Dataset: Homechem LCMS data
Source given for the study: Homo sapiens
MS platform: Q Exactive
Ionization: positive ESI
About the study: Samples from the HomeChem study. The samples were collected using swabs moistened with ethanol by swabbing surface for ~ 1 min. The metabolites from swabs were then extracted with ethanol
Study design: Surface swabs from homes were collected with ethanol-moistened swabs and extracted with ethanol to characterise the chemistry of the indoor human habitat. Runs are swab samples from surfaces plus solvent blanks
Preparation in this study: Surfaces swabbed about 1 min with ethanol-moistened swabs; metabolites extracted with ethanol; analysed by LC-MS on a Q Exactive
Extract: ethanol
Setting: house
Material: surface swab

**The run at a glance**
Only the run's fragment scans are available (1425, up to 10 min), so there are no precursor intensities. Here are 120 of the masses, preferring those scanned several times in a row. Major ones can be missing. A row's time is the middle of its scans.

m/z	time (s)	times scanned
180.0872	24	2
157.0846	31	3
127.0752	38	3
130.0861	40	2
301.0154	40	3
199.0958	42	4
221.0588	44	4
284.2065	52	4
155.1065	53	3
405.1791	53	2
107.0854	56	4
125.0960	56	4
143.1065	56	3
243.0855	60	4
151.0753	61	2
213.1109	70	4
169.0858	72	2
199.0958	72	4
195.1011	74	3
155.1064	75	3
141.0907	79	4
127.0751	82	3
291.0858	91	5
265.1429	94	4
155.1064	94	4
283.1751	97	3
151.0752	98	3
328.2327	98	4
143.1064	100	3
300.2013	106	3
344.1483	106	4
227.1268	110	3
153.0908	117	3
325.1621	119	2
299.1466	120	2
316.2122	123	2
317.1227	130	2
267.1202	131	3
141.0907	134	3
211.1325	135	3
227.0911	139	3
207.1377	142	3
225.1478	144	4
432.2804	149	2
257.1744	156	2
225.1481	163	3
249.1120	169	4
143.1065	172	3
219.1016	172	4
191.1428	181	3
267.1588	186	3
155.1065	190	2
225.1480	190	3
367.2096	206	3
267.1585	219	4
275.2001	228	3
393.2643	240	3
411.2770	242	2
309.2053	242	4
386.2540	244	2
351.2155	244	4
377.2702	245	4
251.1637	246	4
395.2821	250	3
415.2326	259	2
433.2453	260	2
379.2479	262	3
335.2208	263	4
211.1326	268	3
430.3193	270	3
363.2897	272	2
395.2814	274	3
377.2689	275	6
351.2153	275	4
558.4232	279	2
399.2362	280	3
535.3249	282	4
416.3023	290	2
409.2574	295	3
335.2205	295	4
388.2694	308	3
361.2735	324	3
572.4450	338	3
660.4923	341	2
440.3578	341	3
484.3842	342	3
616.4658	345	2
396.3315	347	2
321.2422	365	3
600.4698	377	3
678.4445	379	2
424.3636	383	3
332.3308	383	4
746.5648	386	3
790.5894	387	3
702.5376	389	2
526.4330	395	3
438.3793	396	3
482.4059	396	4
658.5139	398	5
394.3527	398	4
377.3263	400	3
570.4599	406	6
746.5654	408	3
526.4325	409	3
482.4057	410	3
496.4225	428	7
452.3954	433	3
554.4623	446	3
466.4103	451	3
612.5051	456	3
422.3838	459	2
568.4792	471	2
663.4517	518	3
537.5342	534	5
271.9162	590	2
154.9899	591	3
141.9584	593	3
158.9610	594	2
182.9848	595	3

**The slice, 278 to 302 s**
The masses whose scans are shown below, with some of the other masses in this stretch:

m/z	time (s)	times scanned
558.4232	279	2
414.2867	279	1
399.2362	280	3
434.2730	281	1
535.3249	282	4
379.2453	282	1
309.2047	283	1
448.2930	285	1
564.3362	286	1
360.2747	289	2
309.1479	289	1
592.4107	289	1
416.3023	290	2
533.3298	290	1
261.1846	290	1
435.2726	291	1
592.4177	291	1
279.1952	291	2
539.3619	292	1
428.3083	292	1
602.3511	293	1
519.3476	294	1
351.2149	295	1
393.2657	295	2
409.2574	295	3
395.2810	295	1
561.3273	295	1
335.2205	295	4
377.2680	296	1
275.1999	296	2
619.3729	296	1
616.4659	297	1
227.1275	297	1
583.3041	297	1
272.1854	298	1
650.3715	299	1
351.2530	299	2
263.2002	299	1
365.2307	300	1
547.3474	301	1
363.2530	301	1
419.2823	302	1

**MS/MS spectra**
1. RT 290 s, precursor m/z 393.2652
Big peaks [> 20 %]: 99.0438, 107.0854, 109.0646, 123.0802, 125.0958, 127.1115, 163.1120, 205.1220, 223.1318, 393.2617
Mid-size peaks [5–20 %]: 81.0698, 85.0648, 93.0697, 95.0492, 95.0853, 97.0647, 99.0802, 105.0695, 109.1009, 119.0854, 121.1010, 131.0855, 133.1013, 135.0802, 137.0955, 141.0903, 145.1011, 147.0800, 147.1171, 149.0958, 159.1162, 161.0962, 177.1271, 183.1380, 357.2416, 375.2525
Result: Tentative composition C23H37O5+. Confidence 0.79.
Annotated peaks:
81.0698 = C6H9+
85.0648 = C5H9O+
93.0697 = C7H9+
95.0492 = C6H7O+
95.0853 = C7H11+
97.0647 = C6H9O+
99.0438 = C5H7O2+
99.0802 = C6H11O+
105.0695 = C8H9+
107.0854 = C8H11+
109.0646 = C7H9O+
109.1009 = C8H13+
119.0854 = C9H11+
121.1010 = C9H13+
123.0802 = C8H11O+
125.0958 = C8H13O+
127.1115 = C8H15O+
131.0855 = C10H11+
133.1013 = C10H13+
135.0802 = C9H11O+
137.0955 = C9H13O+
141.0903 = C8H13O2+
145.1011 = C11H13+
147.0800 = C10H11O+
147.1171 = C11H15+
149.0958 = C10H13O+
159.1162 = C12H15+
161.0962 = C11H13O+
163.1120 = C11H15O+
177.1271 = C12H17O+
183.1380 = C11H19O2+
205.1220 = C13H17O2+
223.1318 = C13H19O3+
357.2416 = C23H33O3+ loss of 2 H2O
375.2525 = C23H35O4+ loss of H2O
393.2617 = C23H37O5+ precursor

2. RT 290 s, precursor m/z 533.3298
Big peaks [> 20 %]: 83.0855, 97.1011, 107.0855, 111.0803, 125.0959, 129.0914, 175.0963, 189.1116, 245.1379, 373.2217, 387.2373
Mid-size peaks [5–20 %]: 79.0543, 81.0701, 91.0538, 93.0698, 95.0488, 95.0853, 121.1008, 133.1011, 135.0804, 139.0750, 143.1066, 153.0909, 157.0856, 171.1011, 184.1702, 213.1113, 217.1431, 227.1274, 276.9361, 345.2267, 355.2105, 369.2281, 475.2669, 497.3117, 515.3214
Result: Tentative composition C27H49O10+.
Annotated peaks:
79.0543 = C6H7+
81.0701 = C6H9+
83.0855 = C6H11+
91.0538 = C7H7+
93.0698 = C7H9+
95.0488 = C6H7O+
95.0853 = C7H11+
97.1011 = C7H13+
107.0855 = C8H11+
111.0803 = C7H11O+
121.1008 = C9H13+
125.0959 = C8H13O+
129.0914 = C7H13O2+
133.1011 = C10H13+
135.0804 = C9H11O+
139.0750 = C8H11O2+
143.1066 = C8H15O2+
153.0909 = C9H13O2+
157.0856 = C8H13O3+
171.1011 = C9H15O3+
175.0963 = C8H15O4+
189.1116 = C9H17O4+
213.1113 = C11H17O4+
217.1431 = C11H21O4+
227.1274 = C12H19O4+
245.1379 = C12H21O5+
345.2267 = C18H33O6+
355.2105 = C19H31O6+
369.2281 = C20H33O6+
373.2217 = C19H33O7+
387.2373 = C20H35O7+
497.3117 = C27H45O8+ loss of 2 H2O
515.3214 = C27H47O9+ loss of H2O

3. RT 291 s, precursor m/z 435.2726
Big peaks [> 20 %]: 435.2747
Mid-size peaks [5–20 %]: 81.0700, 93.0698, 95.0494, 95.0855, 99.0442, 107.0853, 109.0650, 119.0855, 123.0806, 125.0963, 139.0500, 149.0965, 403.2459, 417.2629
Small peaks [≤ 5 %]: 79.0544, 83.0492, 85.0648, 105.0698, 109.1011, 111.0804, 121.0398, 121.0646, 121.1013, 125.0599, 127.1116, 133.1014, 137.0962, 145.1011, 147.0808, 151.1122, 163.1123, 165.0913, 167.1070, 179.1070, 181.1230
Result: Ion formula C25H39O6+; adduct and structure open. A better scan would help confirm this. Confidence 0.95.
Annotated peaks:
79.0544 = C6H7+
81.0700 = C6H9+
83.0492 = C5H7O+
85.0648 = C5H9O+
93.0698 = C7H9+
95.0494 = C6H7O+
95.0855 = C7H11+
99.0442 = C5H7O2+
105.0698 = C8H9+
107.0853 = C8H11+
109.0650 = C7H9O+
109.1011 = C8H13+
111.0804 = C7H11O+
119.0855 = C9H11+
121.0646 = C8H9O+
121.1013 = C9H13+
123.0806 = C8H11O+
125.0599 = C7H9O2+
125.0963 = C8H13O+
127.1116 = C8H15O+
133.1014 = C10H13+
137.0962 = C9H13O+
145.1011 = C11H13+
147.0808 = C10H11O+
149.0965 = C10H13O+
151.1122 = C10H15O+
163.1123 = C11H15O+
165.0913 = C10H13O2+
167.1070 = C10H15O2+
179.1070 = C11H15O2+
181.1230 = C11H17O2+
403.2459 = C24H35O5+ loss of CH4O
417.2629 = C25H37O5+ loss of H2O
435.2747 = C25H39O6+ precursor

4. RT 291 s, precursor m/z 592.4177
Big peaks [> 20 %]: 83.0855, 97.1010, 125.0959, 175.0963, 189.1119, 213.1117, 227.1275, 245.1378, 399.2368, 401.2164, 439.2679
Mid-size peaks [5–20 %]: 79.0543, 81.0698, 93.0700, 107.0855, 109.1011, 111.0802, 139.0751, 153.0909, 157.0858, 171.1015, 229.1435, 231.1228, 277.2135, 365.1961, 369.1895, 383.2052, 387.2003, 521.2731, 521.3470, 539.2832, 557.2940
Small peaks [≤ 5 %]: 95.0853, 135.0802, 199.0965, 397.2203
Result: Fragments with one fitting formula: 171.1015 C9H15O3+, 157.0858 C8H13O3+, 153.0909 C9H13O2+, 125.0959 C8H13O+, 111.0802 C7H11O+, 109.1011 C8H13+, 107.0855 C8H11+, 97.1010 C7H13+, 93.0700 C7H9+, 83.0855 C6H11+, 81.0698 C6H9+, 79.0543 C6H7+. Candidate ion formulas, none certain: C34H58NO7+, score 0.22; C32H59NNaO7+, score 0.11.

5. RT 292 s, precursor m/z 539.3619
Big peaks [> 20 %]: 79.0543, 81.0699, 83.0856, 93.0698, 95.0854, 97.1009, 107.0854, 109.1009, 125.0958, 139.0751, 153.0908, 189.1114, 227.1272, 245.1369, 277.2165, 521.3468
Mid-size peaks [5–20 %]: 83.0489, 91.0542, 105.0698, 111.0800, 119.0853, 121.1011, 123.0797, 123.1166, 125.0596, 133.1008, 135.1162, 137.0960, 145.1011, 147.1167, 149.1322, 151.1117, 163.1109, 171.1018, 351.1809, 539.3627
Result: Fragments with one fitting formula: 171.1018 C9H15O3+, 151.1117 C10H15O+, 149.1322 C11H17+, 147.1167 C11H15+, 145.1011 C11H13+, 137.0960 C9H13O+, 135.1162 C10H15+, 133.1008 C10H13+, 125.0958 C8H13O+, 125.0596 C7H9O2+, 123.1166 C9H15+, 121.1011 C9H13+, 119.0853 C9H11+, 111.0800 C7H11O+, 109.1009 C8H13+, 107.0854 C8H11+, 105.0698 C8H9+, 97.1009 C7H13+, 95.0854 C7H11+, 93.0698 C7H9+, 91.0542 C7H7+, 83.0856 C6H11+, 83.0489 C5H7O+, 81.0699 C6H9+, 79.0543 C6H7+. Candidate ion formulas, none certain: C28H51N4O4S+, score 0.17.

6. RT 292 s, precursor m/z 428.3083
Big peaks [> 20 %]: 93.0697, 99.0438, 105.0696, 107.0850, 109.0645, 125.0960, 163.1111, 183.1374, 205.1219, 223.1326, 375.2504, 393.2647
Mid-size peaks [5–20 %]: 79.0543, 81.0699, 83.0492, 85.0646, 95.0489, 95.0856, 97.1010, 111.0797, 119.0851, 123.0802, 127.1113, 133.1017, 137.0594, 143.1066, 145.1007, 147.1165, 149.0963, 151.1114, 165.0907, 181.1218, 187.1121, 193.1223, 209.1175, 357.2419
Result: Fragments with one fitting formula: 151.1114 C10H15O+, 149.0963 C10H13O+, 147.1165 C11H15+, 145.1007 C11H13+, 143.1066 C8H15O2+, 127.1113 C8H15O+, 125.0960 C8H13O+, 123.0802 C8H11O+, 119.0851 C9H11+, 109.0645 C7H9O+, 107.0850 C8H11+, 105.0696 C8H9+, 99.0438 C5H7O2+, 97.1010 C7H13+, 95.0856 C7H11+, 95.0489 C6H7O+, 93.0697 C7H9+, 85.0646 C5H9O+, 83.0492 C5H7O+, 81.0699 C6H9+, 79.0543 C6H7+.

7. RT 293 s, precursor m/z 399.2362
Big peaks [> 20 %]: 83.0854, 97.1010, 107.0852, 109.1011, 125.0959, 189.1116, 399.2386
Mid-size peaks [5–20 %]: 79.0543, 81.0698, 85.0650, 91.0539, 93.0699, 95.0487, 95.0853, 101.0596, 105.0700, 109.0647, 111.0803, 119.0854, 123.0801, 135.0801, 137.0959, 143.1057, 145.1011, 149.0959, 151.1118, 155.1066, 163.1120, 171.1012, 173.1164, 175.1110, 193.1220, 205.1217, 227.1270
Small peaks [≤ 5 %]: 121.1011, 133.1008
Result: C21H35O7+; most likely C21H34O7 as [M+H]+. No structure assigned. Confidence 0.72.
Annotated peaks:
79.0543 = C6H7+
81.0698 = C6H9+
83.0854 = C6H11+
85.0650 = C5H9O+
91.0539 = C7H7+
93.0699 = C7H9+
95.0487 = C6H7O+
95.0853 = C7H11+
97.1010 = C7H13+
101.0596 = C5H9O2+
105.0700 = C8H9+
107.0852 = C8H11+
109.0647 = C7H9O+
109.1011 = C8H13+
111.0803 = C7H11O+
119.0854 = C9H11+
121.1011 = C9H13+
123.0801 = C8H11O+
125.0959 = C8H13O+
133.1008 = C10H13+
135.0801 = C9H11O+
137.0959 = C9H13O+
143.1057 = C8H15O2+
145.1011 = C11H13+
149.0959 = C10H13O+
151.1118 = C10H15O+
155.1066 = C9H15O2+
163.1120 = C11H15O+
171.1012 = C9H15O3+
173.1164 = C9H17O3+
175.1110 = C12H15O+
189.1116 = C9H17O4+
193.1220 = C12H17O2+
205.1217 = C13H17O2+
227.1270 = C12H19O4+
399.2386 = C21H35O7+ precursor

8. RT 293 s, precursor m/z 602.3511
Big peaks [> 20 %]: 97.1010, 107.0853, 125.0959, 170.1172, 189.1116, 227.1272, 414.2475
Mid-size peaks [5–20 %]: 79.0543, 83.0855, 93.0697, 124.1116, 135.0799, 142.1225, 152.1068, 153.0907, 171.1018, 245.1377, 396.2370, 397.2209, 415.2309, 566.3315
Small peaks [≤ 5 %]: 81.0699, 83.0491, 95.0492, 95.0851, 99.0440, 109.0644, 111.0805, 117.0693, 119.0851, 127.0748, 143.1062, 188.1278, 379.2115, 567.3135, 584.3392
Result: Tentative composition C30H52NO11+. Confidence 0.67.
Annotated peaks:
79.0543 = C6H7+
83.0855 = C6H11+
93.0697 = C7H9+
95.0851 = C7H11+
97.1010 = C7H13+
99.0440 = C5H7O2+
107.0853 = C8H11+
124.1116 = C8H14N+
125.0959 = C8H13O+
135.0799 = C9H11O+
142.1225 = C8H16NO+
152.1068 = C9H14NO+
153.0907 = C9H13O2+
170.1172 = C9H16NO2+
171.1018 = C9H15O3+
189.1116 = C9H17O4+
227.1272 = C12H19O4+
245.1377 = C12H21O5+
396.2370 = C21H34NO6+
397.2209 = C21H33O7+
414.2475 = C21H36NO7+
415.2309 = C21H35O8+
566.3315 = C30H48NO9+ loss of 2 H2O

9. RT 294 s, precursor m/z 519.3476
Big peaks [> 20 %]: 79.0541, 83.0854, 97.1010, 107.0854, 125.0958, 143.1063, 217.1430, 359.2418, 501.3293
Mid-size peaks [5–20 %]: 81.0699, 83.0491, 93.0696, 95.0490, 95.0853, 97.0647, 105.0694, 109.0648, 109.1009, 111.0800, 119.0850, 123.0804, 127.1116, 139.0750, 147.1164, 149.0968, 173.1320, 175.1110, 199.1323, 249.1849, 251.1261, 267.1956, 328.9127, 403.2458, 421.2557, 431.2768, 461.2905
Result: Fragments with one fitting formula: 173.1320 C13H17+, 147.1164 C11H15+, 143.1063 C8H15O2+, 127.1116 C8H15O+, 125.0958 C8H13O+, 123.0804 C8H11O+, 119.0850 C9H11+, 111.0800 C7H11O+, 109.1009 C8H13+, 109.0648 C7H9O+, 107.0854 C8H11+, 105.0694 C8H9+, 97.1010 C7H13+, 97.0647 C6H9O+, 95.0853 C7H11+, 95.0490 C6H7O+, 93.0696 C7H9+, 83.0854 C6H11+, 83.0491 C5H7O+, 81.0699 C6H9+, 79.0541 C6H7+.

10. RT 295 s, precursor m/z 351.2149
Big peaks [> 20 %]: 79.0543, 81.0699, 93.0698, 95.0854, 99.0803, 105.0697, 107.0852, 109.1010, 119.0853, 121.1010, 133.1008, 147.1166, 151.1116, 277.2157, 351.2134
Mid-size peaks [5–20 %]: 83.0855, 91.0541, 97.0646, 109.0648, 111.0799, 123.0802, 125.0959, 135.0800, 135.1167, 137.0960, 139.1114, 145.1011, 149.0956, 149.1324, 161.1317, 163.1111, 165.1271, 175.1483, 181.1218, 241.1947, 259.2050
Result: Tentative composition C18H32NaO5+. Confidence 0.58.
Annotated peaks:
79.0543 = C6H7+
81.0699 = C6H9+
83.0855 = C6H11+
91.0541 = C7H7+
93.0698 = C7H9+
95.0854 = C7H11+
97.0646 = C6H9O+
99.0803 = C6H11O+
105.0697 = C8H9+
107.0852 = C8H11+
109.0648 = C7H9O+
109.1010 = C8H13+
111.0799 = C7H11O+
119.0853 = C9H11+
121.1010 = C9H13+
123.0802 = C8H11O+
125.0959 = C8H13O+
133.1008 = C10H13+
135.0800 = C9H11O+
135.1167 = C10H15+
137.0960 = C9H13O+
139.1114 = C9H15O+
145.1011 = C11H13+
147.1166 = C11H15+
149.0956 = C10H13O+
149.1324 = C11H17+
151.1116 = C10H15O+
161.1317 = C12H17+
163.1111 = C11H15O+
165.1271 = C11H17O+
175.1483 = C13H19+
181.1218 = C11H17O2+
259.2050 = C18H27O+
277.2157 = C18H29O2+
351.2134 = C18H32NaO5+ precursor

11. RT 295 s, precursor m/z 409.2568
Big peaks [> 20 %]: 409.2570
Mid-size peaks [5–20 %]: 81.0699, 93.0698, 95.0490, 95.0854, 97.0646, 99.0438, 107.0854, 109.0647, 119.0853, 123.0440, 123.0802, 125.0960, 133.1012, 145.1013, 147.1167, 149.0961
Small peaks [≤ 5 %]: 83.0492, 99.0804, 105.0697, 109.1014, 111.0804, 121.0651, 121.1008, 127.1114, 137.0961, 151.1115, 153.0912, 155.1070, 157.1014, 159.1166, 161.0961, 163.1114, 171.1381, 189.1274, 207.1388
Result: Tentative composition C23H37O6+. A better scan would help confirm this. Confidence 0.89.
Annotated peaks:
81.0699 = C6H9+
83.0492 = C5H7O+
93.0698 = C7H9+
95.0490 = C6H7O+
95.0854 = C7H11+
97.0646 = C6H9O+
99.0438 = C5H7O2+
99.0804 = C6H11O+
105.0697 = C8H9+
107.0854 = C8H11+
109.0647 = C7H9O+
109.1014 = C8H13+
111.0804 = C7H11O+
119.0853 = C9H11+
121.0651 = C8H9O+
121.1008 = C9H13+
123.0440 = C7H7O2+
123.0802 = C8H11O+
125.0960 = C8H13O+
127.1114 = C8H15O+
133.1012 = C10H13+
137.0961 = C9H13O+
145.1013 = C11H13+
147.1167 = C11H15+
149.0961 = C10H13O+
151.1115 = C10H15O+
153.0912 = C9H13O2+
155.1070 = C9H15O2+
157.1014 = C12H13+
159.1166 = C12H15+
161.0961 = C11H13O+
163.1114 = C11H15O+
171.1381 = C10H19O2+
189.1274 = C13H17O+
409.2570 = C23H37O6+ precursor

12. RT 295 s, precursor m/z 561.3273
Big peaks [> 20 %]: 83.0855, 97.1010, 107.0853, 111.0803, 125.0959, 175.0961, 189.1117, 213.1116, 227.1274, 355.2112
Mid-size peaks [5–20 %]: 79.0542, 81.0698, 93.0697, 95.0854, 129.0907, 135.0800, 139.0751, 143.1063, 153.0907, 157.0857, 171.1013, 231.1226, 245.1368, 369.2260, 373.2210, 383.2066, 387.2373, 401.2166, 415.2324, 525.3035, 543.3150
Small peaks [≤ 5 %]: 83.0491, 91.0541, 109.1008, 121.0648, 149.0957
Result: Tentative composition C28H49O11+.
Annotated peaks:
79.0542 = C6H7+
81.0698 = C6H9+
83.0491 = C5H7O+
83.0855 = C6H11+
93.0697 = C7H9+
95.0854 = C7H11+
97.1010 = C7H13+
107.0853 = C8H11+
109.1008 = C8H13+
111.0803 = C7H11O+
125.0959 = C8H13O+
129.0907 = C7H13O2+
135.0800 = C9H11O+
139.0751 = C8H11O2+
143.1063 = C8H15O2+
153.0907 = C9H13O2+
157.0857 = C8H13O3+
171.1013 = C9H15O3+
175.0961 = C8H15O4+
189.1117 = C9H17O4+
213.1116 = C11H17O4+
227.1274 = C12H19O4+
231.1226 = C11H19O5+
355.2112 = C19H31O6+
369.2260 = C20H33O6+
373.2210 = C19H33O7+
383.2066 = C20H31O7+
387.2373 = C20H35O7+
401.2166 = C20H33O8+
415.2324 = C21H35O8+
525.3035 = C28H45O9+ loss of 2 H2O
543.3150 = C28H47O10+ loss of H2O

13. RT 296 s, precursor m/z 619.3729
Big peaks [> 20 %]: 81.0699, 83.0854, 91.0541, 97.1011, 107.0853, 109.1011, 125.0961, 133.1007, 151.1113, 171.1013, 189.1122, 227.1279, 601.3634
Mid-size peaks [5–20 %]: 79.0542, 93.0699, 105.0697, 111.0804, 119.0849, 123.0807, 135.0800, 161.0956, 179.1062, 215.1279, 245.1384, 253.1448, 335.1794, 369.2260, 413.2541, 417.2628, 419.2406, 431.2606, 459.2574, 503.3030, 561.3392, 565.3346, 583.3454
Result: [M+H]+ of C28H58O12S; a weak lead is CCCCCCCCCCCCOCCOCCOCCOCCOCCOCCOCCOCCOS(=O)(=O)O or something close to it. A better scan would help confirm this. Confidence 0.51.
Annotated peaks:
79.0542 = C6H7+
81.0699 = C6H9+
83.0854 = C6H11+
91.0541 = C7H7+
93.0699 = C7H9+
97.1011 = C7H13+
105.0697 = C8H9+
107.0853 = C8H11+
109.1011 = C8H13+
111.0804 = C7H11O+
119.0849 = C9H11+
123.0807 = C8H11O+
125.0961 = C8H13O+
133.1007 = C10H13+
135.0800 = C9H11O+
151.1113 = C10H15O+
161.0956 = C11H13O+
171.1013 = C9H15O3+
179.1062 = C11H15O2+
189.1122 = C9H17O4+
215.1279 = C11H19O4+
227.1279 = C12H19O4+
245.1384 = C12H21O5+
503.3030 = C26H47O7S+

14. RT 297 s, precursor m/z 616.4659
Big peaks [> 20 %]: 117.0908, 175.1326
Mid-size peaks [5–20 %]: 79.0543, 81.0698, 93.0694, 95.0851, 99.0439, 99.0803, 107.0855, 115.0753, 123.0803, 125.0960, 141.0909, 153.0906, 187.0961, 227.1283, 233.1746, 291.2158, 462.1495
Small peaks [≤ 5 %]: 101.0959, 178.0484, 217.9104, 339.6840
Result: [M+NH4]+ of C30H62O11; best candidate, uncertain: PPG (10), CC(O)COC(C)COC(C)COC(C)COC(C)COC(C)COC(C)COC(C)COC(C)COC(C)CO. Confidence 0.67.
Annotated peaks:
79.0543 = C6H7+
81.0698 = C6H9+
93.0694 = C7H9+
95.0851 = C7H11+
99.0439 = C5H7O2+
99.0803 = C6H11O+
101.0959 = C6H13O+
107.0855 = C8H11+
115.0753 = C6H11O2+
117.0908 = C6H13O2+
123.0803 = C8H11O+
125.0960 = C8H13O+
141.0909 = C8H13O2+
153.0906 = C9H13O2+
175.1326 = C9H19O3+
187.0961 = C9H15O4+
227.1283 = C12H19O4+
233.1746 = C12H25O4+
291.2158 = C15H31O5+
Possible structures for C30H62O11 [M+NH4]+ (probability):
PPG (10), CC(O)COC(C)COC(C)COC(C)COC(C)COC(C)COC(C)COC(C)COC(C)COC(C)CO 0.67
CC(O)COC(C)COC(C)COC(C)COC(C)COCC(C)OCC(C)OCC(C)OCC(C)OCC(C)O 0.07
none of these 0.26

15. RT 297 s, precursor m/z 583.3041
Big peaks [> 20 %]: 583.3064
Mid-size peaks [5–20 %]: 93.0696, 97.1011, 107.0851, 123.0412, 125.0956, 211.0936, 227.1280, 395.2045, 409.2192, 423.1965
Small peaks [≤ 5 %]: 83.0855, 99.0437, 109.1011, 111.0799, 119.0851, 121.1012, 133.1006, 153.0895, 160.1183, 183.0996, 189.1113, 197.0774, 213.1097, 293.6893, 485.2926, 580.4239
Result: Fragments with one fitting formula: 133.1006 C10H13+, 125.0956 C8H13O+, 121.1012 C9H13+, 119.0851 C9H11+, 109.1011 C8H13+, 107.0851 C8H11+, 99.0437 C5H7O2+, 97.1011 C7H13+, 93.0696 C7H9+, 83.0855 C6H11+.

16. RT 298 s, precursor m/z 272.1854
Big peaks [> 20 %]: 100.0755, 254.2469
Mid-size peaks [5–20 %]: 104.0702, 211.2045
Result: Tentative composition C14H26NO4+. Confidence 0.56.
Annotated peaks:
100.0755 = C5H10NO+
104.0702 = C4H10NO2+

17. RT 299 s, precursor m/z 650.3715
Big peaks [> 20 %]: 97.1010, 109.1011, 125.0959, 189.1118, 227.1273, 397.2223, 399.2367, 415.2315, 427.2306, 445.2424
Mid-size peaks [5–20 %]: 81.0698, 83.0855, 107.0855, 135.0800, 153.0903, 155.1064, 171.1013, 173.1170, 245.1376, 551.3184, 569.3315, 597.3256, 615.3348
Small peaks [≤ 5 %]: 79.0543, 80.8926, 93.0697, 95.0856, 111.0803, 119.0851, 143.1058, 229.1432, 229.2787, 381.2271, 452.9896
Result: Tentative composition C31H56NO13+.
Annotated peaks:
79.0543 = C6H7+
81.0698 = C6H9+
83.0855 = C6H11+
97.1010 = C7H13+
107.0855 = C8H11+
109.1011 = C8H13+
125.0959 = C8H13O+
135.0800 = C9H11O+
153.0903 = C9H13O2+
155.1064 = C9H15O2+
171.1013 = C9H15O3+
173.1170 = C9H17O3+
189.1118 = C9H17O4+
227.1273 = C12H19O4+
229.1432 = C12H21O4+
245.1376 = C12H21O5+
397.2223 = C21H33O7+
399.2367 = C21H35O7+
415.2315 = C21H35O8+
427.2306 = C22H35O8+
445.2424 = C22H37O9+
551.3184 = C30H47O9+
569.3315 = C30H49O10+
597.3256 = C31H49O11+ loss of 2 H2O + NH3
615.3348 = C31H51O12+ loss of H2O + NH3

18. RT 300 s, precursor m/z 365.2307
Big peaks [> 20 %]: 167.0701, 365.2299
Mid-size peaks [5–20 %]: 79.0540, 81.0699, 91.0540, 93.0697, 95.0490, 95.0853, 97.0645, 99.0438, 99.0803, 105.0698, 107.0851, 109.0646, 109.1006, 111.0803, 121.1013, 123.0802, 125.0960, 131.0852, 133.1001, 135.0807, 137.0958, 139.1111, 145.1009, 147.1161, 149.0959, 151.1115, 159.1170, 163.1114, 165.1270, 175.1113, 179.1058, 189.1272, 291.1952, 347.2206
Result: C21H33O5+; most likely C21H32O5 as [M+H]+. No structure assigned. Confidence 0.75.
Annotated peaks:
79.0540 = C6H7+
81.0699 = C6H9+
91.0540 = C7H7+
93.0697 = C7H9+
95.0490 = C6H7O+
95.0853 = C7H11+
97.0645 = C6H9O+
99.0438 = C5H7O2+
99.0803 = C6H11O+
105.0698 = C8H9+
107.0851 = C8H11+
109.0646 = C7H9O+
109.1006 = C8H13+
111.0803 = C7H11O+
121.1013 = C9H13+
123.0802 = C8H11O+
125.0960 = C8H13O+
131.0852 = C10H11+
133.1001 = C10H13+
135.0807 = C9H11O+
137.0958 = C9H13O+
139.1111 = C9H15O+
145.1009 = C11H13+
147.1161 = C11H15+
149.0959 = C10H13O+
151.1115 = C10H15O+
159.1170 = C12H15+
163.1114 = C11H15O+
165.1270 = C11H17O+
167.0701 = C9H11O3+
175.1113 = C12H15O+
179.1058 = C11H15O2+
189.1272 = C13H17O+
291.1952 = C18H27O3+ loss of C3H6O2
347.2206 = C21H31O4+ loss of H2O
365.2299 = C21H33O5+ precursor

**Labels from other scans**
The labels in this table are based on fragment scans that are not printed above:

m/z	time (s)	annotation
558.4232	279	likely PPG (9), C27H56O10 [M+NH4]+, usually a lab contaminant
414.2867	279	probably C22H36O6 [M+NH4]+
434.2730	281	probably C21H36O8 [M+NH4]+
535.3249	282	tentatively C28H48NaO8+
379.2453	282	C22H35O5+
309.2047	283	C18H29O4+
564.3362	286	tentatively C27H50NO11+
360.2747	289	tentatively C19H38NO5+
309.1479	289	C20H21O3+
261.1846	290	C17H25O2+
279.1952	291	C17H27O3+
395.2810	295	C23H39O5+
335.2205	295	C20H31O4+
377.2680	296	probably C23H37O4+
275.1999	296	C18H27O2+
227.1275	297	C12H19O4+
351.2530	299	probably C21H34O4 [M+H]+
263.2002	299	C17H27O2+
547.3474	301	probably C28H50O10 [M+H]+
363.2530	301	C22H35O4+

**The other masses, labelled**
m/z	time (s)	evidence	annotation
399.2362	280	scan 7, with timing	probably [M+H-H2O]+ of the molecule that gives 434.2730 (C21H36O8)
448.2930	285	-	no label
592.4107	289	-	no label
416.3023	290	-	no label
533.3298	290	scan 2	tentatively C27H49O10+
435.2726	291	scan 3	probably C25H39O6+
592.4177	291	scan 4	no label
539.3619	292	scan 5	no label
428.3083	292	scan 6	no label
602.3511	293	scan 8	tentatively C30H52NO11+
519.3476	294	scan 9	no label
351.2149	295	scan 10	tentatively C18H32NaO5+
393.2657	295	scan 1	tentatively C23H37O5+
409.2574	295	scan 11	tentatively C23H37O6+
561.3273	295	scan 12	tentatively C28H49O11+
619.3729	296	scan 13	tentatively CCCCCCCCCCCCOCCOCCOCCOCCOCCOCCOCCOCCOS(=O)(=O)O or an isomer, C28H58O12S [M+H]+, usually a lab contaminant
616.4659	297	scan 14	tentatively PPG (10), C30H62O11 [M+NH4]+, usually a lab contaminant
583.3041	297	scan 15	no label
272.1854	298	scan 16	tentatively C14H26NO4+
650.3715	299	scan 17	tentatively C31H56NO13+
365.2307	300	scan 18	probably C21H32O5 [M+H]+
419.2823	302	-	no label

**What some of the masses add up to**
- At 281 s, 2 masses probably come from one molecule, C21H36O8: 434.2730 [M+NH4]+ and 399.2362 [M+H-H2O]+.